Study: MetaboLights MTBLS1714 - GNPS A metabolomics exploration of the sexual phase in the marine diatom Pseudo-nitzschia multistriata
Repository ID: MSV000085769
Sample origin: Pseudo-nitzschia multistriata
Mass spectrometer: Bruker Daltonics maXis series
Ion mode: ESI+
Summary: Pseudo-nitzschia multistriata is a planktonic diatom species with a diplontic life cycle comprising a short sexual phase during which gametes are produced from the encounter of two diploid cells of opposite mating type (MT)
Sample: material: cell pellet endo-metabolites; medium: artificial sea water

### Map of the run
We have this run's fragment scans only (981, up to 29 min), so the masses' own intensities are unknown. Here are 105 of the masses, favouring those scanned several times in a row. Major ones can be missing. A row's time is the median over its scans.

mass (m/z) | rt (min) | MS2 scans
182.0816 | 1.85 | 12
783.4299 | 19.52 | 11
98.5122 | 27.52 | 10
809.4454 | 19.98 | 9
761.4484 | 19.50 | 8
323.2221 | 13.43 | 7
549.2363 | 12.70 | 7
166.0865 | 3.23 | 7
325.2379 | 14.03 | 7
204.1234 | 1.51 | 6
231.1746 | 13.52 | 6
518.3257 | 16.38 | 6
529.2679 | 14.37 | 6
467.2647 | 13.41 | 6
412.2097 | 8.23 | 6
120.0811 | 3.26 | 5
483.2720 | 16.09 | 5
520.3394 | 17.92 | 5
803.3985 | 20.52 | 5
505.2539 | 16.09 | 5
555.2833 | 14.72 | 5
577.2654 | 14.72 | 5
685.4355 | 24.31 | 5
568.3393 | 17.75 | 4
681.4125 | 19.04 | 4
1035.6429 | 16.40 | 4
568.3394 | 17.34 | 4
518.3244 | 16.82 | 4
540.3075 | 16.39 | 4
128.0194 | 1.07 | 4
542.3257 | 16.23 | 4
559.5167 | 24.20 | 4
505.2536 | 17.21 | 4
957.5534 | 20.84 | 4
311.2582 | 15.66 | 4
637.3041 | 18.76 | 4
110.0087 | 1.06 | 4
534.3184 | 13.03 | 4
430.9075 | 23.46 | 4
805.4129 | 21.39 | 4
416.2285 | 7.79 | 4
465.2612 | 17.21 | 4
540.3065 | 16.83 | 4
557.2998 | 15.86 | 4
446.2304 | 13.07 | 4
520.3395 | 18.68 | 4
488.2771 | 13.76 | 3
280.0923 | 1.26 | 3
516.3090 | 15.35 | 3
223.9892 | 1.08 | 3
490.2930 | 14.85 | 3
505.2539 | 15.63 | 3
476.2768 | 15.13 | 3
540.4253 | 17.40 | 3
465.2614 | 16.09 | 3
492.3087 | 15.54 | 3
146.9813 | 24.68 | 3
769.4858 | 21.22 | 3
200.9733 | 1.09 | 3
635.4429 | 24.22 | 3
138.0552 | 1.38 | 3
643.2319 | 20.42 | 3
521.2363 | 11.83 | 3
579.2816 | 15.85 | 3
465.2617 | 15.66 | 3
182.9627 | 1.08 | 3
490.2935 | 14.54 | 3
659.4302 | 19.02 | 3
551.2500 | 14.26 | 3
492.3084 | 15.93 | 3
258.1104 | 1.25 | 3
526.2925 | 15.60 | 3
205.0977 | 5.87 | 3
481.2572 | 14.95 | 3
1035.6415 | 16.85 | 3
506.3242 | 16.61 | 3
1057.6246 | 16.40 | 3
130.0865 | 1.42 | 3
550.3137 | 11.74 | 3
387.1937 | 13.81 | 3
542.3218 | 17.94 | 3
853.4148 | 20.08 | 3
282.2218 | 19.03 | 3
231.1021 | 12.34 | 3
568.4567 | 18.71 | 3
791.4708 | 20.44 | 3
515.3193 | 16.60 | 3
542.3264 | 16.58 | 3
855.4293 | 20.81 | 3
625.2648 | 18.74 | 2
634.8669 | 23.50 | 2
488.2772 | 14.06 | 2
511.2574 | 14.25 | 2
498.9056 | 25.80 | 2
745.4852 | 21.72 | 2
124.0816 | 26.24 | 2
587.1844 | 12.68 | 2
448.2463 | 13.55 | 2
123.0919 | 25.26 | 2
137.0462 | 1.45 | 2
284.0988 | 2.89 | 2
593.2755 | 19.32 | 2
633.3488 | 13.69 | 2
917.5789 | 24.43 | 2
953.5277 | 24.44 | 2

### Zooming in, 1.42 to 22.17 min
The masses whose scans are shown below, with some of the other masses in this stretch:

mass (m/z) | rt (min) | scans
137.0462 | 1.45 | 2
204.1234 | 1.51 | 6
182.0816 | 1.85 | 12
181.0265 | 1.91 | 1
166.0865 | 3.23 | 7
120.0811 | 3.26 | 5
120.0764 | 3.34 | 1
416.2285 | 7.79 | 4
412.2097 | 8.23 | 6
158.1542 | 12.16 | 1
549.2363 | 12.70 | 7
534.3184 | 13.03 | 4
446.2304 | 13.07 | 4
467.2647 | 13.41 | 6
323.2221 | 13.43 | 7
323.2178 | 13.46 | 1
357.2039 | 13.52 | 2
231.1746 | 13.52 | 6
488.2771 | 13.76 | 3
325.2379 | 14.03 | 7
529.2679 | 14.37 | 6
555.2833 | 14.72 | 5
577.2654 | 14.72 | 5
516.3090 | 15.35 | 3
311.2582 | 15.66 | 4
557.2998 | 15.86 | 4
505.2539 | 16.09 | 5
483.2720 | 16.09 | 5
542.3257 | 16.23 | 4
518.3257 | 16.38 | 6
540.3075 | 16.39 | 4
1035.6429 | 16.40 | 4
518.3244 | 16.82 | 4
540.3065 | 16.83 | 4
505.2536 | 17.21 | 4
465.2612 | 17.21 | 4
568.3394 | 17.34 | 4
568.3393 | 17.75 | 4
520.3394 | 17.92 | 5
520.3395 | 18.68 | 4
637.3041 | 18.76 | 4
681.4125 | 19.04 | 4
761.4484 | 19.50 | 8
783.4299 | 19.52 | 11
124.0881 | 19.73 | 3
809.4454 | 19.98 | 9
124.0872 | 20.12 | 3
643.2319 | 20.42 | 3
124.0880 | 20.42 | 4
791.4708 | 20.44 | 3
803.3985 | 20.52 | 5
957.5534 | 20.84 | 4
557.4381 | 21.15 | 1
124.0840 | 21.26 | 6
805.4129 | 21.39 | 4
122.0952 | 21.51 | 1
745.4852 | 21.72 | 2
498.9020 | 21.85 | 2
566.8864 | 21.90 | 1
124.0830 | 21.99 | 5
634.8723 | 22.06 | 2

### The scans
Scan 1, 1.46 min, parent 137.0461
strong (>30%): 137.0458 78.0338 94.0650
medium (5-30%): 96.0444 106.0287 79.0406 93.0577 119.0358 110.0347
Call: Ion C5H5N4O+, likely [M+H]+ of C5H4N4O; structure open.

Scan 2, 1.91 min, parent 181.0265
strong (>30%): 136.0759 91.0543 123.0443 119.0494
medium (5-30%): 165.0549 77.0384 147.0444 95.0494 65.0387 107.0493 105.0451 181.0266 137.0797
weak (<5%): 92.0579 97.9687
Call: Small ions: 105.0451 C6H5N2+, 77.0384 C6H5+.

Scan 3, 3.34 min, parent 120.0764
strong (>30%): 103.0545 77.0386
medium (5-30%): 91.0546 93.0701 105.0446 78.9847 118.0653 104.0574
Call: Unknown.

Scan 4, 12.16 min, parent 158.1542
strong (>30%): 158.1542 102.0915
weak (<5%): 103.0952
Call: Ion formula probably C9H20NO+. (p = 0.59).
Peak formulas, by exact mass:
102.0915 C5H12NO+ loss of C4H8
158.1542 C9H20NO+ (precursor)

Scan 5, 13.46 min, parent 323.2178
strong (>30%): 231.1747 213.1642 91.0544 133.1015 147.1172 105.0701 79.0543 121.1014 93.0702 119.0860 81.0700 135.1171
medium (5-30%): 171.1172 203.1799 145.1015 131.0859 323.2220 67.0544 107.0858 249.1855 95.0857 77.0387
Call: Small ions: 121.1014 C9H13+, 119.0860 C9H11+, 107.0858 C8H11+, 105.0701 C8H9+, 95.0857 C7H11+, 93.0702 C7H9+, 91.0544 C7H7+, 81.0700 C6H9+, 79.0543 C6H7+, 77.0387 C6H5+, 67.0544 C5H7+.

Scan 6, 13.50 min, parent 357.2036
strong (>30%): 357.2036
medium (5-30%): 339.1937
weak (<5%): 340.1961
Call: Ion formula probably C20H30NaO4+. This scan alone may not settle the call. (p = 0.77).
Peak formulas, by exact mass:
339.1937 C20H28NaO3+ loss of H2O
357.2036 C20H30NaO4+ (precursor)
Chance of each structure for C20H30O4 [M+Na]+:
Prostaglandin J2, CCCCCC(O)C=CC1C(=O)C=CC1CC=CCCCC(=O)O, p=24%
other, p=76%

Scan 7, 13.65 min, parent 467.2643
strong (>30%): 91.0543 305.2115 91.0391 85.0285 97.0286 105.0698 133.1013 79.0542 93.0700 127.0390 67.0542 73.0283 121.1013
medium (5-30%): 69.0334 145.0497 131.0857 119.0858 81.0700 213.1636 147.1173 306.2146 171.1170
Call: Likely the lipid MGMG 16:4 (C25H40O9, [M+H-H2O]+). (p = 0.79).
Peak formulas, by exact mass:
67.0542 C5H7+
69.0334 C4H5O+
73.0283 C3H5O2+
79.0542 C6H7+
81.0700 C6H9+
85.0285 C4H5O2+
91.0391 C3H7O3+
91.0543 C7H7+
93.0700 C7H9+
97.0286 C5H5O2+
105.0698 C8H9+
119.0858 C9H11+
121.1013 C9H13+
127.0390 C6H7O3+
131.0857 C10H11+
133.1013 C10H13+
145.0497 C6H9O4+
147.1173 C11H15+
171.1170 C13H15+
213.1636 C16H21+
305.2115 C19H29O3+

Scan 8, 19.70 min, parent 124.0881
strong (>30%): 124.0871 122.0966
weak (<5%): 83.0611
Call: Ion formula probably C6H10N3+.

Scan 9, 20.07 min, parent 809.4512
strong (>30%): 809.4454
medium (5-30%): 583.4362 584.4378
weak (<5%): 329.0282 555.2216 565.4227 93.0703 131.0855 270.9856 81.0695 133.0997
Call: Small ions: 131.0855 C10H11+, 93.0703 C7H9+, 81.0695 C6H9+.

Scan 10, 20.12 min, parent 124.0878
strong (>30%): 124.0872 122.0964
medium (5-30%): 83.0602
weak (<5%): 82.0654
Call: Ion formula probably C6H10N3+.

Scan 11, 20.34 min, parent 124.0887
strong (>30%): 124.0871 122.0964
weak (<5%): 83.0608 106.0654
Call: Ion C6H10N3+, likely [M+H]+ of C6H9N3; structure open.

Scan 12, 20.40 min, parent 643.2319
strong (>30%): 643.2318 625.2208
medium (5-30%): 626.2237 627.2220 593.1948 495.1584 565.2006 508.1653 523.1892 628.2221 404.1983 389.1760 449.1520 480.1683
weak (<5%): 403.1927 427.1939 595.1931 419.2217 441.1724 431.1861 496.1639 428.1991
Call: Candidate ion formulas, none certain: C35H35N2O10+, score 0.48. Precursor loses H2O to 625.2208.

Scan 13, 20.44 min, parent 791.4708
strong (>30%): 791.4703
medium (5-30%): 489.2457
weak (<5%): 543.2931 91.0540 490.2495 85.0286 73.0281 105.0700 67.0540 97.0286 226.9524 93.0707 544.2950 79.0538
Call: Small ions: 105.0700 C8H9+, 97.0286 C5H5O2+, 93.0707 C7H9+, 91.0540 C7H7+, 85.0286 C4H5O2+, 79.0538 C6H7+, 73.0281 C3H5O2+, 67.0540 C5H7+.

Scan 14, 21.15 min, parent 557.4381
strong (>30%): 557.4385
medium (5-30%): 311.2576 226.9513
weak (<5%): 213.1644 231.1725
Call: Ion formula probably C30H62NaO7+. This ion alone may not settle the call. (p = 0.71).
Peak formulas, by exact mass:
213.1644 C16H21+
311.2576 C17H36NaO3+
557.4385 C30H62NaO7+ (precursor)

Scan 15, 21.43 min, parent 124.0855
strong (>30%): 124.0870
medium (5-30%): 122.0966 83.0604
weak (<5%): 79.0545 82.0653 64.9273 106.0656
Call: Small ions: 83.0604 C4H7N2+, 82.0653 C5H8N+, 79.0545 C6H7+.

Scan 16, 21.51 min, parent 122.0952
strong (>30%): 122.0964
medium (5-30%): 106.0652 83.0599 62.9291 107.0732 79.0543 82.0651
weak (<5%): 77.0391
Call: Ion C8H12N+, likely [M+H]+ of C8H11N; structure open. (p = 0.88).
Peak formulas, by exact mass:
77.0391 C6H5+ loss of C2H7N
79.0543 C6H7+ loss of C2H5N
82.0651 C5H8N+ loss of C3H4
106.0652 C7H8N+ loss of CH4
107.0732 C7H9N+•
122.0964 C8H12N+ (precursor)
Chance of each structure for C8H11N [M+H]+:
2,5-Xylidine, Cc1ccc(C)c(N)c1, p=16%
2,3-Xylidine, Cc1cccc(N)c1C, p=11%
2,4-Dimethylaniline, Cc1ccc(N)c(C)c1, p=7%
N,N-Dimethylaniline, CN(C)c1ccccc1, p=7%
3,5-Xylidine, Cc1cc(C)cc(N)c1, p=6%
other, p=53%

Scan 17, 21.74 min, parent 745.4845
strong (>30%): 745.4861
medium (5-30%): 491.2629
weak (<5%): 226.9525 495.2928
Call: Ion formula probably C41H70NaO10+. (p = 0.73).
Peak formulas, by exact mass:
495.2928 C25H44NaO8+
745.4861 C41H70NaO10+ (precursor)

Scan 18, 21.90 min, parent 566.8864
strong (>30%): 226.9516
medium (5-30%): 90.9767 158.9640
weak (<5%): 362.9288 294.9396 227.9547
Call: Likely salt cluster ion. (p = 0.80)

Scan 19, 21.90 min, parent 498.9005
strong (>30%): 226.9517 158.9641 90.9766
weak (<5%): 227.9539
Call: Likely salt cluster ion. (p = 0.80)

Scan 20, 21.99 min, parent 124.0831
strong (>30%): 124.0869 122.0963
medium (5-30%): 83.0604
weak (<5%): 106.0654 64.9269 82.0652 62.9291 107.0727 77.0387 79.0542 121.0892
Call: No confident match or formula.

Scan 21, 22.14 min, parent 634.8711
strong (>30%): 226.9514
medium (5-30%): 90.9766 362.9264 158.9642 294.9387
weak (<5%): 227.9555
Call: Likely salt cluster ion. (p = 0.80)

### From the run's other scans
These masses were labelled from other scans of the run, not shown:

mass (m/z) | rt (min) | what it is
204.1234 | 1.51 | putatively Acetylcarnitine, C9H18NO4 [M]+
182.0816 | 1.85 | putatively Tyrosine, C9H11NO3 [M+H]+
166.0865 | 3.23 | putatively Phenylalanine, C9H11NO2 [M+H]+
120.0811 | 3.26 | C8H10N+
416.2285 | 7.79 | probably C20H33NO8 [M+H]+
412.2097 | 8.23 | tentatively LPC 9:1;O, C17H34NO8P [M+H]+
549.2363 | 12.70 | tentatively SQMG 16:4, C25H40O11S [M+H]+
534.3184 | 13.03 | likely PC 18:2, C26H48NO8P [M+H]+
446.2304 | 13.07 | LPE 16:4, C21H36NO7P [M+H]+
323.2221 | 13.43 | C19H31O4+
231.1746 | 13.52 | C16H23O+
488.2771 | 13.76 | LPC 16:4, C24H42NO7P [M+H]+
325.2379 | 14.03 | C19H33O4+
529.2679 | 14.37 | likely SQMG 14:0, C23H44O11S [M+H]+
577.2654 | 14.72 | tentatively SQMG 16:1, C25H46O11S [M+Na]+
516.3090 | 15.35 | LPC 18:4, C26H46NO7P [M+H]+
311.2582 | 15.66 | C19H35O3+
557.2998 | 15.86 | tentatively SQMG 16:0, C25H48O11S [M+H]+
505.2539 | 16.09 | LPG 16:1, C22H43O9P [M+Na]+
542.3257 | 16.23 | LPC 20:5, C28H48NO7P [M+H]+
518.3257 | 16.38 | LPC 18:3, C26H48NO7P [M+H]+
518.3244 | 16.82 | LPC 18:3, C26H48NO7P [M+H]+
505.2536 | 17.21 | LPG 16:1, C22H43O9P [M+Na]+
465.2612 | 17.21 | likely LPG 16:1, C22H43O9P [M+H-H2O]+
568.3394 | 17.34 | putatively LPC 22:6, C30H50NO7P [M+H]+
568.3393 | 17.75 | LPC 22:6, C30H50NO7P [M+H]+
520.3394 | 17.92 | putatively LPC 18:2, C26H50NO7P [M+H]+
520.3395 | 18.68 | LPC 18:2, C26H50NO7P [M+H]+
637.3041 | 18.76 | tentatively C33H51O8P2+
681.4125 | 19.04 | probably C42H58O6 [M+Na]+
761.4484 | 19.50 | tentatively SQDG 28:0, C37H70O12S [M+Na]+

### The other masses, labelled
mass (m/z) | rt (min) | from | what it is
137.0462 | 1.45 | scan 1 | probably C5H4N4O [M+H]+
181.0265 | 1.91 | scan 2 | not assigned
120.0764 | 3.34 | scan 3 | not assigned
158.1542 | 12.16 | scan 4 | tentatively C9H20NO+
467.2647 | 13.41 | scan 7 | likely MGMG 16:4, C25H40O9 [M+H-H2O]+
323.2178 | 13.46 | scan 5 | not assigned
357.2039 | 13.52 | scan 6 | tentatively C20H30NaO4+
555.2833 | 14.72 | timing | probably [M+H]+ of the molecule that gives 577.2654 (tentatively SQMG 16:1)
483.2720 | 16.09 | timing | probably [M+H]+ of the molecule that gives 505.2539 (LPG 16:1)
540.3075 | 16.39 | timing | probably [M+Na]+ of the molecule that gives 518.3257 (LPC 18:3)
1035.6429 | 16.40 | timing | probably [2M+H]+ of the molecule that gives 518.3257 (LPC 18:3)
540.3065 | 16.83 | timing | probably [M+Na]+ of the molecule that gives 518.3244 (LPC 18:3)
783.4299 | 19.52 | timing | probably [M+2Na-H]+ of the molecule that gives 761.4484 (tentatively SQDG 28:0)
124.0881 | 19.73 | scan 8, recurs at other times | tentatively C6H10N3+ (perhaps background, or a peak's tail)
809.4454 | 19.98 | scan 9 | not assigned
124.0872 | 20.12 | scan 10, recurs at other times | tentatively C6H10N3+ (perhaps background, or a peak's tail)
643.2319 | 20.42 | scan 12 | not assigned
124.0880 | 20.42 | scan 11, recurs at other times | probably C6H9N3 [M+H]+ (perhaps background, or a peak's tail)
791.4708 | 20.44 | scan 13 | not assigned
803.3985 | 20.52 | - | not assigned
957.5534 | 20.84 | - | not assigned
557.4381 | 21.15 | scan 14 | tentatively C30H62NaO7+
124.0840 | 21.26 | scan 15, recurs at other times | not assigned (perhaps background, or a peak's tail)
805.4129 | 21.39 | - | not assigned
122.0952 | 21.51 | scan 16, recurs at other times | probably C8H11N [M+H]+ (perhaps background, or a peak's tail)
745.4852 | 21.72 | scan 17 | tentatively C41H70NaO10+
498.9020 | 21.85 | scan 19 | probably a salt cluster ion
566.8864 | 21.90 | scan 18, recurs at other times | probably a salt cluster ion (perhaps background, or a peak's tail)
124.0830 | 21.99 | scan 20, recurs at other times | not assigned (perhaps background, or a peak's tail)
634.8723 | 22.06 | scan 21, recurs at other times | probably a salt cluster ion (perhaps background, or a peak's tail)

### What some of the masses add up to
- At 14.72 min, 2 masses probably come from one molecule, tentatively SQMG 16:1 (C25H46O11S): 577.2654 [M+Na]+ and 555.2833 [M+H]+.
- At 16.09 min, 2 masses probably come from one molecule, LPG 16:1 (C22H43O9P): 505.2539 [M+Na]+ and 483.2720 [M+H]+.
- At 16.38 min, 3 masses probably come from one molecule, LPC 18:3 (C26H48NO7P): 518.3257 [M+H]+, 540.3075 [M+Na]+ and 1035.6429 [2M+H]+.
- At 16.82 min, 2 masses probably come from one molecule, LPC 18:3 (C26H48NO7P): 518.3244 [M+H]+ and 540.3065 [M+Na]+.
- At 19.50 min, 2 masses probably come from one molecule, tentatively SQDG 28:0 (C37H70O12S): 761.4484 [M+Na]+ and 783.4299 [M+2Na-H]+.